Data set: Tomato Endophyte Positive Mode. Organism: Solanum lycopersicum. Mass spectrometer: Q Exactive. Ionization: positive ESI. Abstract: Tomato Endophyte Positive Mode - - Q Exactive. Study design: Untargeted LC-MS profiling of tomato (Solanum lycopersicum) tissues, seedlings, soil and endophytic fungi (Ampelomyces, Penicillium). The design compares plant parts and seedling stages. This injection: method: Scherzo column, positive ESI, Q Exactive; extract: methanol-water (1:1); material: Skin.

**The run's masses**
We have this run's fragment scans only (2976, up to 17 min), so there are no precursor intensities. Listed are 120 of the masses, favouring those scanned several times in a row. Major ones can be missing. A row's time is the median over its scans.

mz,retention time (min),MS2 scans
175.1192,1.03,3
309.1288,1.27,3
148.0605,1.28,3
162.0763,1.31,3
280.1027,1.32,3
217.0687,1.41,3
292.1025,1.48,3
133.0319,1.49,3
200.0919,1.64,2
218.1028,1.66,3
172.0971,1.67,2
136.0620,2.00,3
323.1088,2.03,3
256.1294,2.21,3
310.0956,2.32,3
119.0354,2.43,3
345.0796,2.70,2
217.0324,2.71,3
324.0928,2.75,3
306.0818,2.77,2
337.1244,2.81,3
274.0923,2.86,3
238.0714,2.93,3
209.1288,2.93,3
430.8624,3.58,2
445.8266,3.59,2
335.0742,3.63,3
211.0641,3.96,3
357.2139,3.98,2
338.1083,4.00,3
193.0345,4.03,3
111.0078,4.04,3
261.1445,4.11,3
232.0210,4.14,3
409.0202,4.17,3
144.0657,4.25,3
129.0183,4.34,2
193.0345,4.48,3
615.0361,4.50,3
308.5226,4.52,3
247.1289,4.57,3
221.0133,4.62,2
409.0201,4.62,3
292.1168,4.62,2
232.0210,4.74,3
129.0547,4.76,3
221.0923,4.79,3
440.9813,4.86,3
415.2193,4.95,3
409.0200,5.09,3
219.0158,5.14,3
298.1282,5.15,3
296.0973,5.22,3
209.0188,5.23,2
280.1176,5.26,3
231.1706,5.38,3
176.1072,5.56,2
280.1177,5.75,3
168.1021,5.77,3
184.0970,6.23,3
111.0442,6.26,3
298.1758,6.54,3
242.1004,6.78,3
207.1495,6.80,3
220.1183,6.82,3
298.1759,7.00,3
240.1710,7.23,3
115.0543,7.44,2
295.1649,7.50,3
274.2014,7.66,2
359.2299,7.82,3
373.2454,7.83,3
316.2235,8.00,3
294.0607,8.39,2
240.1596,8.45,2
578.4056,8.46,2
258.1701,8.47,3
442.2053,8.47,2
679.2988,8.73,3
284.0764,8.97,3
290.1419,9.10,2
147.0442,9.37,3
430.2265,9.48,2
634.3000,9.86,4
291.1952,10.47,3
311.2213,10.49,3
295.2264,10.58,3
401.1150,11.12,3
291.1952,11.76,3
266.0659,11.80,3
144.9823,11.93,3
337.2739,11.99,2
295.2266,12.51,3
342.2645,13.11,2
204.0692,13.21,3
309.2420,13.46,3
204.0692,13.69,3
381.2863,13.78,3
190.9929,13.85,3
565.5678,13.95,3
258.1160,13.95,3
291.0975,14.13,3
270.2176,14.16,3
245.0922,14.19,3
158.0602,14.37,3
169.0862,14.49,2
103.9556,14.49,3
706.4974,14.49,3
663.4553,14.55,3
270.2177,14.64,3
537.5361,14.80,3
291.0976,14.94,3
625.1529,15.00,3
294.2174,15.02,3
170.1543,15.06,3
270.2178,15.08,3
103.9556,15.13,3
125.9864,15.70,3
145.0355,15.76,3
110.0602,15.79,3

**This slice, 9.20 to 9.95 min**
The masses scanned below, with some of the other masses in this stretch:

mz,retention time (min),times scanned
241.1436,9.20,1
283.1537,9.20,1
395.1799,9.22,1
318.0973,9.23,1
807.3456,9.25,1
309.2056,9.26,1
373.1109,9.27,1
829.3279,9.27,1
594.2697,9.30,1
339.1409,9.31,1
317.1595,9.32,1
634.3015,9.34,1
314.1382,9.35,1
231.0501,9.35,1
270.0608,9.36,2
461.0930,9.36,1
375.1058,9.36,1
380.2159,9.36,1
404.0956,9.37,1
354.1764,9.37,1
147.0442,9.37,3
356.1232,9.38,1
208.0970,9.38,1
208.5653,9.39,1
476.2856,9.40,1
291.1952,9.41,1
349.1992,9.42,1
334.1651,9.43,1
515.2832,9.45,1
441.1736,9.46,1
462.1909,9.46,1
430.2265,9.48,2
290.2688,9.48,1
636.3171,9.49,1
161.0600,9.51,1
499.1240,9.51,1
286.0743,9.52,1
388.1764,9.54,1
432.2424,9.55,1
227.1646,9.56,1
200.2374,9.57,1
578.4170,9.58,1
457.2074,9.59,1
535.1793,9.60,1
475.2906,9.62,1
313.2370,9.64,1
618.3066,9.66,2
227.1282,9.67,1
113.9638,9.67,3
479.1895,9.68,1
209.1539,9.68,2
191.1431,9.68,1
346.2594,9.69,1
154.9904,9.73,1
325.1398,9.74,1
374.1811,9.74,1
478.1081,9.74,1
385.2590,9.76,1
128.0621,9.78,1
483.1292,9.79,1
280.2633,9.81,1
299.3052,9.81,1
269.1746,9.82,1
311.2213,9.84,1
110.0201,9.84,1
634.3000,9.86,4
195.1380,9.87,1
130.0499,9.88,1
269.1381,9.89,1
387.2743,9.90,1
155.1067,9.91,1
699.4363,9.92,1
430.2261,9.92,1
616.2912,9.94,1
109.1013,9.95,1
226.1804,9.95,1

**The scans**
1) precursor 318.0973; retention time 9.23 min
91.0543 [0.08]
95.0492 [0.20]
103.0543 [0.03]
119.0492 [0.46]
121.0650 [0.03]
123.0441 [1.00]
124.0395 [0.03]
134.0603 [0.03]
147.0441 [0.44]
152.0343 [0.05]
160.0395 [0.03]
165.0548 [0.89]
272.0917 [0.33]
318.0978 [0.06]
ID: C16H16NO6+; most likely C16H15NO6 as [M+H]+. No structure assigned. Confidence 1.00. Class: Carboxylic acids and derivatives.
Fragment ions: 318.0978 C16H16NO6+ precursor; 272.0917 C15H14NO4+ (loss of CH2O2); 165.0548 C9H9O3+; 152.0343 C7H6NO3+; 147.0441 C9H7O2+; 123.0441 C7H7O2+; 119.0492 C8H7O+; 95.0492 C6H7O+; 91.0543 C7H7+

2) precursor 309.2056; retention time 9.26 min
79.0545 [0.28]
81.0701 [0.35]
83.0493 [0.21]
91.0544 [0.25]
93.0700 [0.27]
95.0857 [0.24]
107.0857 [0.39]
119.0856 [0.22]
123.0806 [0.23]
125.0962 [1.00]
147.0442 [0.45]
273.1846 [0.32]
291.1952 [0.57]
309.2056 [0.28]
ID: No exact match. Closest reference: FA 18:2;O3 ([M+H-2H2O]+ 293.2111), shifted by +15.9949 (+O). That gives C18H29O4+. Treat the relationship as a lead only.
Fragment ions: 309.2056 C18H29O4+ precursor; 291.1952 C18H27O3+ (loss of H2O); 273.1846 C18H25O2+ (loss of 2 H2O); 125.0962 C8H13O+; 123.0806 C8H11O+; 119.0856 C9H11+; 107.0857 C8H11+; 95.0857 C7H11+; 93.0700 C7H9+; 91.0544 C7H7+; 83.0493 C5H7O+; 81.0701 C6H9+; 79.0545 C6H7+

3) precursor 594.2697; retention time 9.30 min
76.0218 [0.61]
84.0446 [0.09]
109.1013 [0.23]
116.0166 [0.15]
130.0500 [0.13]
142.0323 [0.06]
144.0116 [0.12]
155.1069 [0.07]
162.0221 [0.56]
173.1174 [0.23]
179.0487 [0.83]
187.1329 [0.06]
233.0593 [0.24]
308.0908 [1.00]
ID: C25H44N3O11S+; most likely C25H43N3O11S as [M+H]+. No structure assigned. Confidence 0.92. Class: Carboxylic acids and derivatives.
Fragment ions: 187.1329 C10H19O3+; 173.1174 C9H17O3+; 162.0221 C5H8NO3S+; 155.1069 C9H15O2+; 144.0116 C5H6NO2S+; 142.0323 C6H8NOS+; 130.0500 C5H8NO3+; 116.0166 C4H6NOS+; 109.1013 C8H13+; 84.0446 C4H6NO+; 76.0218 C2H6NS+

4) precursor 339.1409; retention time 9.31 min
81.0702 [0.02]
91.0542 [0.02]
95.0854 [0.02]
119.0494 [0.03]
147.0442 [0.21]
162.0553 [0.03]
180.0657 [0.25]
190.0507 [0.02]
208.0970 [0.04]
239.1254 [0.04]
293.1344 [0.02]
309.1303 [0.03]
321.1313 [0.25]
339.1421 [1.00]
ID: Mass differences fit H2O to 321.1313, CH2O to 309.1303. Small ions: 95.0854 C7H11+, 91.0542 C7H7+, 81.0702 C6H9+. Ranked ion formulas (unconfirmed): C13H27N2O4S2+, score 0.22. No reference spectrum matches.

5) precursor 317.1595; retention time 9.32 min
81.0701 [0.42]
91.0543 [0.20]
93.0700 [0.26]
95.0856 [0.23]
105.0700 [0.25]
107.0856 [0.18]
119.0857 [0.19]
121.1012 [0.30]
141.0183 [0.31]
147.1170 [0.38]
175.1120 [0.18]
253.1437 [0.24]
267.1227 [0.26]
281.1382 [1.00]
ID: C15H25O7+; most likely C15H24O7 as [M+H]+. No structure assigned. Confidence 0.96.
Fragment ions: 281.1382 C15H21O5+ (loss of 2 H2O); 267.1227 C14H19O5+; 253.1437 C14H21O4+ (loss of CH2O2 + H2O); 175.1120 C12H15O+; 147.1170 C11H15+; 141.0183 C6H5O4+; 121.1012 C9H13+; 119.0857 C9H11+; 107.0856 C8H11+; 105.0700 C8H9+; 95.0856 C7H11+; 93.0700 C7H9+; 91.0543 C7H7+; 81.0701 C6H9+

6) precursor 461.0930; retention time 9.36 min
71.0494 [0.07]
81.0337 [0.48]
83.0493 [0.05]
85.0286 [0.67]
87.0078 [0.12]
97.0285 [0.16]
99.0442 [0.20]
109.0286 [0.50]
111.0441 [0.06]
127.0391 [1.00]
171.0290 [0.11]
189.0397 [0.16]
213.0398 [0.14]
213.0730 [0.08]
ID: Tentative composition C18H21O14+. Confidence 0.75.
Fragment ions: 213.0398 C9H9O6+; 189.0397 C7H9O6+; 171.0290 C7H7O5+; 127.0391 C6H7O3+; 111.0441 C6H7O2+; 109.0286 C6H5O2+; 99.0442 C5H7O2+; 97.0285 C5H5O2+; 87.0078 C3H3O3+; 85.0286 C4H5O2+; 83.0493 C5H7O+; 81.0337 C5H5O+; 71.0494 C4H7O+

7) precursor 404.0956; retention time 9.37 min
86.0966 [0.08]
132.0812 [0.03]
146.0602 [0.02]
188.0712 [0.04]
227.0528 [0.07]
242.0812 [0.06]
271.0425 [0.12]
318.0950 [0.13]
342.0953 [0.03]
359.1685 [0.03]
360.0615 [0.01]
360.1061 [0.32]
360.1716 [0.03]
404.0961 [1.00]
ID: C17H19NNaO9+; most likely C17H19NO9 as [M+Na]+. No structure assigned. Confidence 0.97.
Fragment ions: 404.0961 C17H19NNaO9+ precursor; 360.1061 C16H19NNaO7+ (loss of CO2); 342.0953 C16H17NNaO6+ (loss of CH2O3); 318.0950 C14H17NNaO6+ (loss of C3H2O3); 271.0425 C9H12NaO8+; 242.0812 C14H12NO3+; 227.0528 C8H12NaO6+; 188.0712 C11H10NO2+; 146.0602 C9H8NO+; 132.0812 C9H10N+; 86.0966 C5H12N+

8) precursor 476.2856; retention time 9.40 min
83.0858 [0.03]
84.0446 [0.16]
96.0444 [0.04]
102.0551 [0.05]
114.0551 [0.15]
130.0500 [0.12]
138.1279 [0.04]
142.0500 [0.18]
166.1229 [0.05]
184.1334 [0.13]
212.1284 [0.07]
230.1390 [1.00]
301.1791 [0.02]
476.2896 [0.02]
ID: Ranked ion formulas (unconfirmed): C23H42NO9+, score 0.75. Under C23H42NO9+: peaks explained: 230.1390 C11H20NO4+, 212.1284 C11H18NO3+, 184.1334 C10H18NO2+, 166.1229 C10H16NO+. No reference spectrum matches.

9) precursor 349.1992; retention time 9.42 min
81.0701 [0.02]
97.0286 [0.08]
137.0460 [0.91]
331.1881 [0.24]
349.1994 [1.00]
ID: Mass differences fit H2O to 331.1881. Ranked ion formulas (unconfirmed): C16H25N6O3+, score 0.74. The first would be C16H24N6O3 as [M+H]+. Under C16H25N6O3+: assigned product ions: 331.1881 C16H23N6O2+, 137.0460 C5H5N4O+, 97.0286 C5H5O2+. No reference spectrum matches.

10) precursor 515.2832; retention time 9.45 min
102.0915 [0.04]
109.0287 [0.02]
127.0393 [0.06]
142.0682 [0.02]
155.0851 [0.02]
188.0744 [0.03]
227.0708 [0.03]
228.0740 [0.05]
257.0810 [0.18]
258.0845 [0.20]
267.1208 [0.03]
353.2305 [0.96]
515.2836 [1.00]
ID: C24H44NaO10+; most likely C24H44O10 as [M+Na]+. No structure assigned. Confidence 0.98.
Fragment ions: 515.2836 C24H44NaO10+ precursor; 353.2305 C18H34NaO5+; 257.0810 C15H13O4+; 127.0393 C6H7O3+

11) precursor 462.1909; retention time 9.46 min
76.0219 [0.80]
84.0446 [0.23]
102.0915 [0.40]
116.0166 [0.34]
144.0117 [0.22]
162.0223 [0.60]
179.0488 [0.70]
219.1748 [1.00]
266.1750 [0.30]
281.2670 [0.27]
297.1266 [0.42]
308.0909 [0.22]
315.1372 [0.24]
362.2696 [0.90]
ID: C19H32N3O8S+; most likely C19H31N3O8S as [M+H]+. No structure assigned. Confidence 0.88.
Fragment ions: 315.1372 C14H23N2O4S+; 308.0909 C10H18N3O6S+; 297.1266 C14H21N2O3S+; 266.1750 C15H24NO3+; 219.1748 C15H23O+; 162.0223 C5H8NO3S+; 144.0117 C5H6NO2S+; 116.0166 C4H6NOS+; 102.0915 C5H12NO+; 84.0446 C4H6NO+; 76.0219 C2H6NS+
Candidates for C19H31N3O8S [M+H]+, with the chance of each: CCCCCC(O)C=C(C=O)NC(CCC(=O)NC(CS)C(=O)NCC(=O)O)C(=O)O, p=18%; something else, p=82%

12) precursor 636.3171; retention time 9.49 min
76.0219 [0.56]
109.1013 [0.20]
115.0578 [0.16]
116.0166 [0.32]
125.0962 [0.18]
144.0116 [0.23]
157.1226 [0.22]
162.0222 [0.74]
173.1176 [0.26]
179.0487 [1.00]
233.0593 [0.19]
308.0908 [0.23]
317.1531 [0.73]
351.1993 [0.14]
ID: C28H50N3O11S+; most likely C28H49N3O11S as [M+H]+. No structure assigned. Confidence 0.76. Class: Carboxylic acids and derivatives.
Fragment ions: 351.1993 C20H31O3S+; 173.1176 C9H17O3+; 162.0222 C5H8NO3S+; 157.1226 C9H17O2+; 144.0116 C5H6NO2S+; 125.0962 C8H13O+; 116.0166 C4H6NOS+; 115.0578 C6H11S+; 109.1013 C8H13+; 76.0219 C2H6NS+

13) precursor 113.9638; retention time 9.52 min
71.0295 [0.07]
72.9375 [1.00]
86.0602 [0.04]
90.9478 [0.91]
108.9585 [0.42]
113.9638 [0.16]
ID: Reads as iron adduct ion (FeC2H4NO+). Confidence 0.97.

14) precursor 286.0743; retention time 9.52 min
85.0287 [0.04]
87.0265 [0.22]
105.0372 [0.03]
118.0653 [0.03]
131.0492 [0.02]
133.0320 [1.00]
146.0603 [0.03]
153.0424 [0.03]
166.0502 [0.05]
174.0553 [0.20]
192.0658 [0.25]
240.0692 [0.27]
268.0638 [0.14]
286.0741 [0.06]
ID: C12H16NO5S+; most likely C12H15NO5S as [M+H]+. No structure assigned. Confidence 0.99.
Fragment ions: 286.0741 C12H16NO5S+ precursor; 268.0638 C12H14NO4S+ (loss of H2O); 240.0692 C11H14NO3S+ (loss of CH2O2); 192.0658 C10H10NO3+ (loss of C2H6O2S); 174.0553 C10H8NO2+; 166.0502 C8H8NO3+; 133.0320 C5H9O2S+; 87.0265 C4H7S+; 85.0287 C4H5O2+
Candidates for C12H15NO5S [M+H]+, with the chance of each: CSCCC(Nc1cc(C(=O)O)ccc1O)C(=O)O (in silico), p=17%; CSCCC(Nc1c(O)cccc1C(=O)O)C(=O)O (in silico), p=3%; something else, p=80%

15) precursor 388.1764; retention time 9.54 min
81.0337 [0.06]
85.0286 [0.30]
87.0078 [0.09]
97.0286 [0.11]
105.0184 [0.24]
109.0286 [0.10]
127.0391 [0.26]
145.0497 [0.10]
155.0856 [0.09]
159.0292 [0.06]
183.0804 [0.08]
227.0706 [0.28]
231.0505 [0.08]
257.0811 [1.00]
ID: C21H26NO6+; most likely C21H22O6 as [M+NH4]+. No structure assigned. This scan alone may not settle the call. Confidence 0.81.
Fragment ions: 257.0811 C15H13O4+; 227.0706 C14H11O3+; 183.0804 C13H11O+; 159.0292 C6H7O5+; 155.0856 C12H11+; 145.0497 C6H9O4+; 127.0391 C6H7O3+; 109.0286 C6H5O2+; 105.0184 C3H5O4+; 97.0286 C5H5O2+; 87.0078 C3H3O3+; 85.0286 C4H5O2+; 81.0337 C5H5O+

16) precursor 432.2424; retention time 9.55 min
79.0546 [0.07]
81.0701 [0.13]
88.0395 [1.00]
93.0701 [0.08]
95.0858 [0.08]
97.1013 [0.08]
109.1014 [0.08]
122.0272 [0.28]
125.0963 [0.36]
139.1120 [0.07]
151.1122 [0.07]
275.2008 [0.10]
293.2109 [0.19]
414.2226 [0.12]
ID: Tentative composition C21H38NO6S+. Confidence 0.74.
Fragment ions: 293.2109 C18H29O3+; 275.2008 C18H27O2+; 151.1122 C10H15O+; 139.1120 C9H15O+; 125.0963 C8H13O+; 122.0272 C3H8NO2S+; 109.1014 C8H13+; 97.1013 C7H13+; 95.0858 C7H11+; 93.0701 C7H9+; 88.0395 C3H6NO2+; 81.0701 C6H9+; 79.0546 C6H7+

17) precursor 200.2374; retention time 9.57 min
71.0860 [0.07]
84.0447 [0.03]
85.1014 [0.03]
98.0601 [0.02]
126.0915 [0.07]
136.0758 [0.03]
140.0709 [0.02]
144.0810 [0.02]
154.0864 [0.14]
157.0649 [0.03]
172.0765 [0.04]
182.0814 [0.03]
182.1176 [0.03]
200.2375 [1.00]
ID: Tentative composition C13H30N+.

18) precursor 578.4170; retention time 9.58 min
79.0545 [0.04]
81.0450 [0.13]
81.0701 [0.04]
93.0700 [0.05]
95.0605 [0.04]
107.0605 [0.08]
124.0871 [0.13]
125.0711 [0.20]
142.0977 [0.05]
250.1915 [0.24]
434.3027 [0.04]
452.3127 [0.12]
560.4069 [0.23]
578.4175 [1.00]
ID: Tentative composition C32H56N3O6+. Confidence 0.59.
Fragment ions: 578.4175 C32H56N3O6+ precursor; 560.4069 C32H54N3O5+ (loss of H2O); 452.3127 C24H42N3O5+; 434.3027 C24H40N3O4+; 250.1915 C14H24N3O+; 142.0977 C6H12N3O+; 125.0711 C6H9N2O+; 124.0871 C6H10N3+; 107.0605 C6H7N2+; 95.0605 C5H7N2+; 93.0700 C7H9+; 81.0701 C6H9+; 81.0450 C4H5N2+; 79.0545 C6H7+

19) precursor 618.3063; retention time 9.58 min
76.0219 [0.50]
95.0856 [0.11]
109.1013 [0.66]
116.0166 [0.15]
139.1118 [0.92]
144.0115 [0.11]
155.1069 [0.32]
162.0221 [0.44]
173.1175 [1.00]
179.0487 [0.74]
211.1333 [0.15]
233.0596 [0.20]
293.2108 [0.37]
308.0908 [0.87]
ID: C28H48N3O10S+; most likely C28H47N3O10S as [M+H]+. No structure assigned. Confidence 0.71.
Fragment ions: 293.2108 C18H29O3+; 211.1333 C12H19O3+; 173.1175 C9H17O3+; 162.0221 C5H8NO3S+; 155.1069 C9H15O2+; 144.0115 C5H6NO2S+; 139.1118 C9H15O+; 116.0166 C4H6NOS+; 109.1013 C8H13+; 95.0856 C7H11+; 76.0219 C2H6NS+

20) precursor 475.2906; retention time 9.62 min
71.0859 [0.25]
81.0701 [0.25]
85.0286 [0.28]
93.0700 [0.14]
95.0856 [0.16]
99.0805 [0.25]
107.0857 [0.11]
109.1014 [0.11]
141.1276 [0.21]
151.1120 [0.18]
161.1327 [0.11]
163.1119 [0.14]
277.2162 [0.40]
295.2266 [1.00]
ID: Tentative composition C24H43O9+. Confidence 0.76.
Fragment ions: 295.2266 C18H31O3+; 277.2162 C18H29O2+; 163.1119 C11H15O+; 161.1327 C12H17+; 151.1120 C10H15O+; 141.1276 C9H17O+; 109.1014 C8H13+; 107.0857 C8H11+; 99.0805 C6H11O+; 95.0856 C7H11+; 93.0700 C7H9+; 85.0286 C4H5O2+; 81.0701 C6H9+; 71.0859 C5H11+

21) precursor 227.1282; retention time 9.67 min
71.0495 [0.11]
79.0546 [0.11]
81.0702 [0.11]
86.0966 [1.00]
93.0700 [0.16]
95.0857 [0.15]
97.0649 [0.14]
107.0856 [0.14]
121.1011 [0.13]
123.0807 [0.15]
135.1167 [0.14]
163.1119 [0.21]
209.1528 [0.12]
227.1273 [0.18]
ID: Mass differences fit CH2O2 + H2O to 163.1119, C5H8O4 to 95.0857, C6H10O4 to 81.0702. Small ions: 163.1119 C11H15O+, 135.1167 C10H15+, 123.0807 C8H11O+, 121.1011 C9H13+, 107.0856 C8H11+, 97.0649 C6H9O+, 95.0857 C7H11+, 93.0700 C7H9+, 86.0966 C5H12N+, 81.0702 C6H9+, 79.0546 C6H7+, 71.0495 C4H7O+. Formula: undetermined. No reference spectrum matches.

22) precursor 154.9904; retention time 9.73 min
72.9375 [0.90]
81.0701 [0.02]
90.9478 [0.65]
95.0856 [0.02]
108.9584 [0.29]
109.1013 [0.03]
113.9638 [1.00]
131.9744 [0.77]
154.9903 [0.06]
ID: Reads as inorganic or metal-containing ion. Confidence 0.80.

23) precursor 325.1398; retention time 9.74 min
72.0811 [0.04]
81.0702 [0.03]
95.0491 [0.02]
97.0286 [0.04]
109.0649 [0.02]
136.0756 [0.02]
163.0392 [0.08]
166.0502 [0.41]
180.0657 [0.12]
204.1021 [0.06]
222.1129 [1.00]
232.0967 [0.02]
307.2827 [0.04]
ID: C15H21N2O6+; most likely C15H20N2O6 as [M+H]+. No structure assigned. Confidence 0.90.
Fragment ions: 222.1129 C12H16NO3+; 204.1021 C12H14NO2+; 180.0657 C9H10NO3+; 166.0502 C8H8NO3+; 163.0392 C9H7O3+

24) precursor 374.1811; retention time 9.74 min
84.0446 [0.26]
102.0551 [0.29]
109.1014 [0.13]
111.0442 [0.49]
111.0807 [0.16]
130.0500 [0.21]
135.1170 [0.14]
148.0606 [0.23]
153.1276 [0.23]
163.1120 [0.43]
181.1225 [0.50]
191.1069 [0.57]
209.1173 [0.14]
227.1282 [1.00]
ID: The ion is C17H28NO8+. Confidence 1.00. Class: Carboxylic acids and derivatives.
Fragment ions: 227.1282 C12H19O4+; 209.1173 C12H17O3+; 191.1069 C12H15O2+; 181.1225 C11H17O2+; 163.1120 C11H15O+; 153.1276 C10H17O+; 148.0606 C5H10NO4+; 135.1170 C10H15+; 130.0500 C5H8NO3+; 111.0807 C7H11O+; 111.0442 C6H7O2+; 109.1014 C8H13+; 102.0551 C4H8NO2+; 84.0446 C4H6NO+

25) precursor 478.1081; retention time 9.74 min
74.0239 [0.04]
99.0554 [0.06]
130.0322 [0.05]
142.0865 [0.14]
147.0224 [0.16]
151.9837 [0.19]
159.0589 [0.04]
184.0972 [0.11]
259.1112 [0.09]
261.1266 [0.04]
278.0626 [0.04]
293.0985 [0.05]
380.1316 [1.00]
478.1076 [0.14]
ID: Mass differences fit H3PO4 to 380.1316. Small ions: 142.0865 C7H12NO2+, 99.0554 C4H7N2O+. Formula: undetermined. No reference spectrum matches.

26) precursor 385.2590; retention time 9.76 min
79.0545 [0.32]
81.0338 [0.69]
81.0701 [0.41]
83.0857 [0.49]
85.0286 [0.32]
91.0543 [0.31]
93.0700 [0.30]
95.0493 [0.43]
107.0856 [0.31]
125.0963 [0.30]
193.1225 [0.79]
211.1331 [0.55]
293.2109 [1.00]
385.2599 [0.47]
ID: The ion is C21H37O6+. Confidence 0.98.
Fragment ions: 385.2599 C21H37O6+ precursor; 293.2109 C18H29O3+ (loss of C3H8O3); 211.1331 C12H19O3+; 193.1225 C12H17O2+; 125.0963 C8H13O+; 107.0856 C8H11+; 95.0493 C6H7O+; 93.0700 C7H9+; 91.0543 C7H7+; 85.0286 C4H5O2+; 83.0857 C6H11+; 81.0701 C6H9+; 81.0338 C5H5O+; 79.0545 C6H7+

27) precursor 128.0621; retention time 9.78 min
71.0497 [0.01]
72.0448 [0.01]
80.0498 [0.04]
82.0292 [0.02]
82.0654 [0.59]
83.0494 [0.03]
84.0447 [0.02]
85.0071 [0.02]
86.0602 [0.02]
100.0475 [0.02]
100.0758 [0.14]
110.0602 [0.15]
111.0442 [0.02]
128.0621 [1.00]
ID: Formula: undetermined. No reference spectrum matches.

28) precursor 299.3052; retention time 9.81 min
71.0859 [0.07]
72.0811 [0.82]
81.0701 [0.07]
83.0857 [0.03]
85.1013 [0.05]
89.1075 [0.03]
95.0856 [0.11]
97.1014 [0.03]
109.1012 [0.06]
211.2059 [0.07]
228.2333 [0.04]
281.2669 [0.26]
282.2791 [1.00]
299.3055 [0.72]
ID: C18H39N2O+; most likely C18H38N2O as [M+H]+. No structure assigned. Confidence 0.99. Class: Fatty Acyls.
Fragment ions: 299.3055 C18H39N2O+ precursor; 282.2791 C18H36NO+ (loss of NH3); 211.2059 C14H27O+ (loss of C4H12N2); 109.1012 C8H13+; 95.0856 C7H11+; 85.1013 C6H13+; 81.0701 C6H9+; 72.0811 C4H10N+; 71.0859 C5H11+

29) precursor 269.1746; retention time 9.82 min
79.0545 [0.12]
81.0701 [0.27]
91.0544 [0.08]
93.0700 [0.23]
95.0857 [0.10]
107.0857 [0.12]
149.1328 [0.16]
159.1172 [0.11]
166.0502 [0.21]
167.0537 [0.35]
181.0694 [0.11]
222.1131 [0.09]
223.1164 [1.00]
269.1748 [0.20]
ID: The ion is C15H25O4+. Another ion of the same compound would help confirm this. Some main peaks are unassigned, so the spectrum may be mixed.

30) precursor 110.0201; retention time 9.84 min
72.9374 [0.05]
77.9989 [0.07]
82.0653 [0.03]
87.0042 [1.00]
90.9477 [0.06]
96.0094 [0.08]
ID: Reads as inorganic or metal-containing ion. This scan alone may not settle the call. Confidence 0.90.

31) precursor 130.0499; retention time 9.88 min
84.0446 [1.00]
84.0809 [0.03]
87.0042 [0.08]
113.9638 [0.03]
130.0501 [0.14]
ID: C5H8NO3+; most likely C5H7NO3 as [M+H]+. No structure assigned. Confidence 0.89.
Fragment ions: 130.0501 C5H8NO3+ precursor; 84.0446 C4H6NO+ (loss of CH2O2)
Candidates for C5H7NO3 [M+H]+, with the chance of each: Pyroglutamic acid, O=C1CCC(C(=O)O)N1, p=22%; something else, p=78%

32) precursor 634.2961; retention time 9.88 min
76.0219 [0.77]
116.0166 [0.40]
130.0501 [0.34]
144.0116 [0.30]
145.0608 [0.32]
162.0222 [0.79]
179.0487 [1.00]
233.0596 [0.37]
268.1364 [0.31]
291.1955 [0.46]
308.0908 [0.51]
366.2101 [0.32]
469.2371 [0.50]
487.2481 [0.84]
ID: Small ions: 145.0608 C5H9N2O3+, 130.0501 C5H8NO3+. Formula: undetermined. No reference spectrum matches.

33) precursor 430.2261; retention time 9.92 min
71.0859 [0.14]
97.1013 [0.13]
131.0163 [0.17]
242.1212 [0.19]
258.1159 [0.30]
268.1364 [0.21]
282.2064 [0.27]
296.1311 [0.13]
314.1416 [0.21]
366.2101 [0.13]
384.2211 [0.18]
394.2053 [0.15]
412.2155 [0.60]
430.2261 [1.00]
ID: C21H36NO6S+; most likely C21H35NO6S as [M+H]+. No structure assigned. Confidence 0.83.
Fragment ions: 430.2261 C21H36NO6S+ precursor; 412.2155 C21H34NO5S+ (loss of H2O); 394.2053 C21H32NO4S+ (loss of 2 H2O); 384.2211 C20H34NO4S+ (loss of CH2O2); 366.2101 C20H32NO3S+ (loss of CH2O2 + H2O); 314.1416 C15H24NO4S+; 296.1311 C15H22NO3S+; 282.2064 C16H28NO3+; 268.1364 C14H22NO2S+; 258.1159 C12H20NO3S+; 242.1212 C12H20NO2S+; 131.0163 C5H7O2S+; 97.1013 C7H13+; 71.0859 C5H11+

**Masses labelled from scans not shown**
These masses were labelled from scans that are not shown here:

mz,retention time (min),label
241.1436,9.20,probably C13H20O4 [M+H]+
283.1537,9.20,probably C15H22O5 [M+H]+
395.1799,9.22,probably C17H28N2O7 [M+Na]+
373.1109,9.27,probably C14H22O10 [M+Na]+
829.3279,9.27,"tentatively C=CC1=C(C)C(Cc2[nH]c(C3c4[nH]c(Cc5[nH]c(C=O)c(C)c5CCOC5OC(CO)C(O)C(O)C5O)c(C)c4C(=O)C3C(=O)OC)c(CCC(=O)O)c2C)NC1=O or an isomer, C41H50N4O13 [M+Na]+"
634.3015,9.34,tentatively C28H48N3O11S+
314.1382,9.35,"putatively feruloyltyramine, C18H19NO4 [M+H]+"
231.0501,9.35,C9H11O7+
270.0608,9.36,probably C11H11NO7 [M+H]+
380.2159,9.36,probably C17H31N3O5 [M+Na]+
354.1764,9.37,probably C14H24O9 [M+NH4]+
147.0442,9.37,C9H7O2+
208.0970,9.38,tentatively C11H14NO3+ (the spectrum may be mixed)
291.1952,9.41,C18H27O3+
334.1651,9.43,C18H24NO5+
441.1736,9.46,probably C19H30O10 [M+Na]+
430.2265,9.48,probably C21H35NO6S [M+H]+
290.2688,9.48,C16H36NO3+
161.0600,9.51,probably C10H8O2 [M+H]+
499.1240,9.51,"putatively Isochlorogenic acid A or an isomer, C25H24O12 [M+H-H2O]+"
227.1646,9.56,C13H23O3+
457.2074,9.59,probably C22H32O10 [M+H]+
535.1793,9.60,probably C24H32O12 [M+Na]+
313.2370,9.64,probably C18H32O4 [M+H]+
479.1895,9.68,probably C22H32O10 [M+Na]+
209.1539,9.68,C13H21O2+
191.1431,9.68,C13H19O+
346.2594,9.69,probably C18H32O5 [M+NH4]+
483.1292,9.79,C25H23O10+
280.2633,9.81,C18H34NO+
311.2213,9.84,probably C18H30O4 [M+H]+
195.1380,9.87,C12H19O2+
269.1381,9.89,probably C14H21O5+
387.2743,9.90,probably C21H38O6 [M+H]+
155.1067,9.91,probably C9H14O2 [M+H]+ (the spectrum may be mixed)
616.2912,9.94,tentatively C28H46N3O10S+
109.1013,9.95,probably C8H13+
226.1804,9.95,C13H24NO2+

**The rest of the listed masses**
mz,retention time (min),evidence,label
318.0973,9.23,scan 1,probably C16H15NO6 [M+H]+
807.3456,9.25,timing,probably [M+H]+ of the molecule that gives 829.3279 (C41H50N4O13)
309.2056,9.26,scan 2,C18H29O4+
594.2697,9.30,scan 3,probably C25H43N3O11S [M+H]+
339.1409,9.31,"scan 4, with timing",probably [M+Na]+ of the molecule that gives 317.1595 (C15H24O7)
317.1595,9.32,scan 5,probably C15H24O7 [M+H]+
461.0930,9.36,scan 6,tentatively C18H21O14+
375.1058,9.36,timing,probably [M+K]+ of the molecule that gives 354.1764 (C14H24O9)
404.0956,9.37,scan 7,probably C17H19NO9 [M+Na]+
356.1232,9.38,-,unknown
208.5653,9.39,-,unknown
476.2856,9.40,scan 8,unknown
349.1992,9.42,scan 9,unknown
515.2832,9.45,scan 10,probably C24H44O10 [M+Na]+
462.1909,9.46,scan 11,probably C19H31N3O8S [M+H]+
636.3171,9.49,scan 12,probably C28H49N3O11S [M+H]+
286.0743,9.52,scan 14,probably C12H15NO5S [M+H]+
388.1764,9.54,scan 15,probably C21H22O6 [M+NH4]+
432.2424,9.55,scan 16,tentatively C21H38NO6S+
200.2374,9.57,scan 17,tentatively C13H30N+
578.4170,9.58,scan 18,tentatively C32H56N3O6+
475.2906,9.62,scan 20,tentatively C24H43O9+
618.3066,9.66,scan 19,probably C28H47N3O10S [M+H]+
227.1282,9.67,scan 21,unknown
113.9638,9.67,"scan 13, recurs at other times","probably an iron adduct ion (perhaps background, or a peak's tail)"
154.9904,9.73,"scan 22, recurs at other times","probably an inorganic or metal-containing ion (perhaps background, or a peak's tail)"
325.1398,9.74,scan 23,probably C15H20N2O6 [M+H]+
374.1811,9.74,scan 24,C17H28NO8+
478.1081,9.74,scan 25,unknown
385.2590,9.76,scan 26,C21H37O6+
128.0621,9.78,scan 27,unknown
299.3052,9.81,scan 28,probably C18H38N2O [M+H]+
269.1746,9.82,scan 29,probably C15H25O4+ (the spectrum may be mixed)
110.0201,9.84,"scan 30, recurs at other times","probably an inorganic or metal-containing ion (perhaps background, or a peak's tail)"
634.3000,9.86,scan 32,unknown
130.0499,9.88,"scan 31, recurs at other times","probably C5H7NO3 [M+H]+ (perhaps background, or a peak's tail)"
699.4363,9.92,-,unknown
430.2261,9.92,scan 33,probably C21H35NO6S [M+H]+

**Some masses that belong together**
- At 9.27 min, 2 masses probably come from one molecule, tentatively C=CC1=C(C)C(Cc2[nH]c(C3c4[nH]c(Cc5[nH]c(C=O)c(C)c5CCOC5OC(CO)C(O)C(O)C5O)c(C)c4C(=O)C3C(=O)OC)c(CCC(=O)O)c2C)NC1=O or an isomer (C41H50N4O13): 829.3279 [M+Na]+ and 807.3456 [M+H]+.
- At 9.32 min, 2 masses probably come from one molecule, C15H24O7: 317.1595 [M+H]+ and 339.1409 [M+Na]+.
- At 9.37 min, 2 masses probably come from one molecule, C14H24O9: 354.1764 [M+NH4]+ and 375.1058 [M+K]+.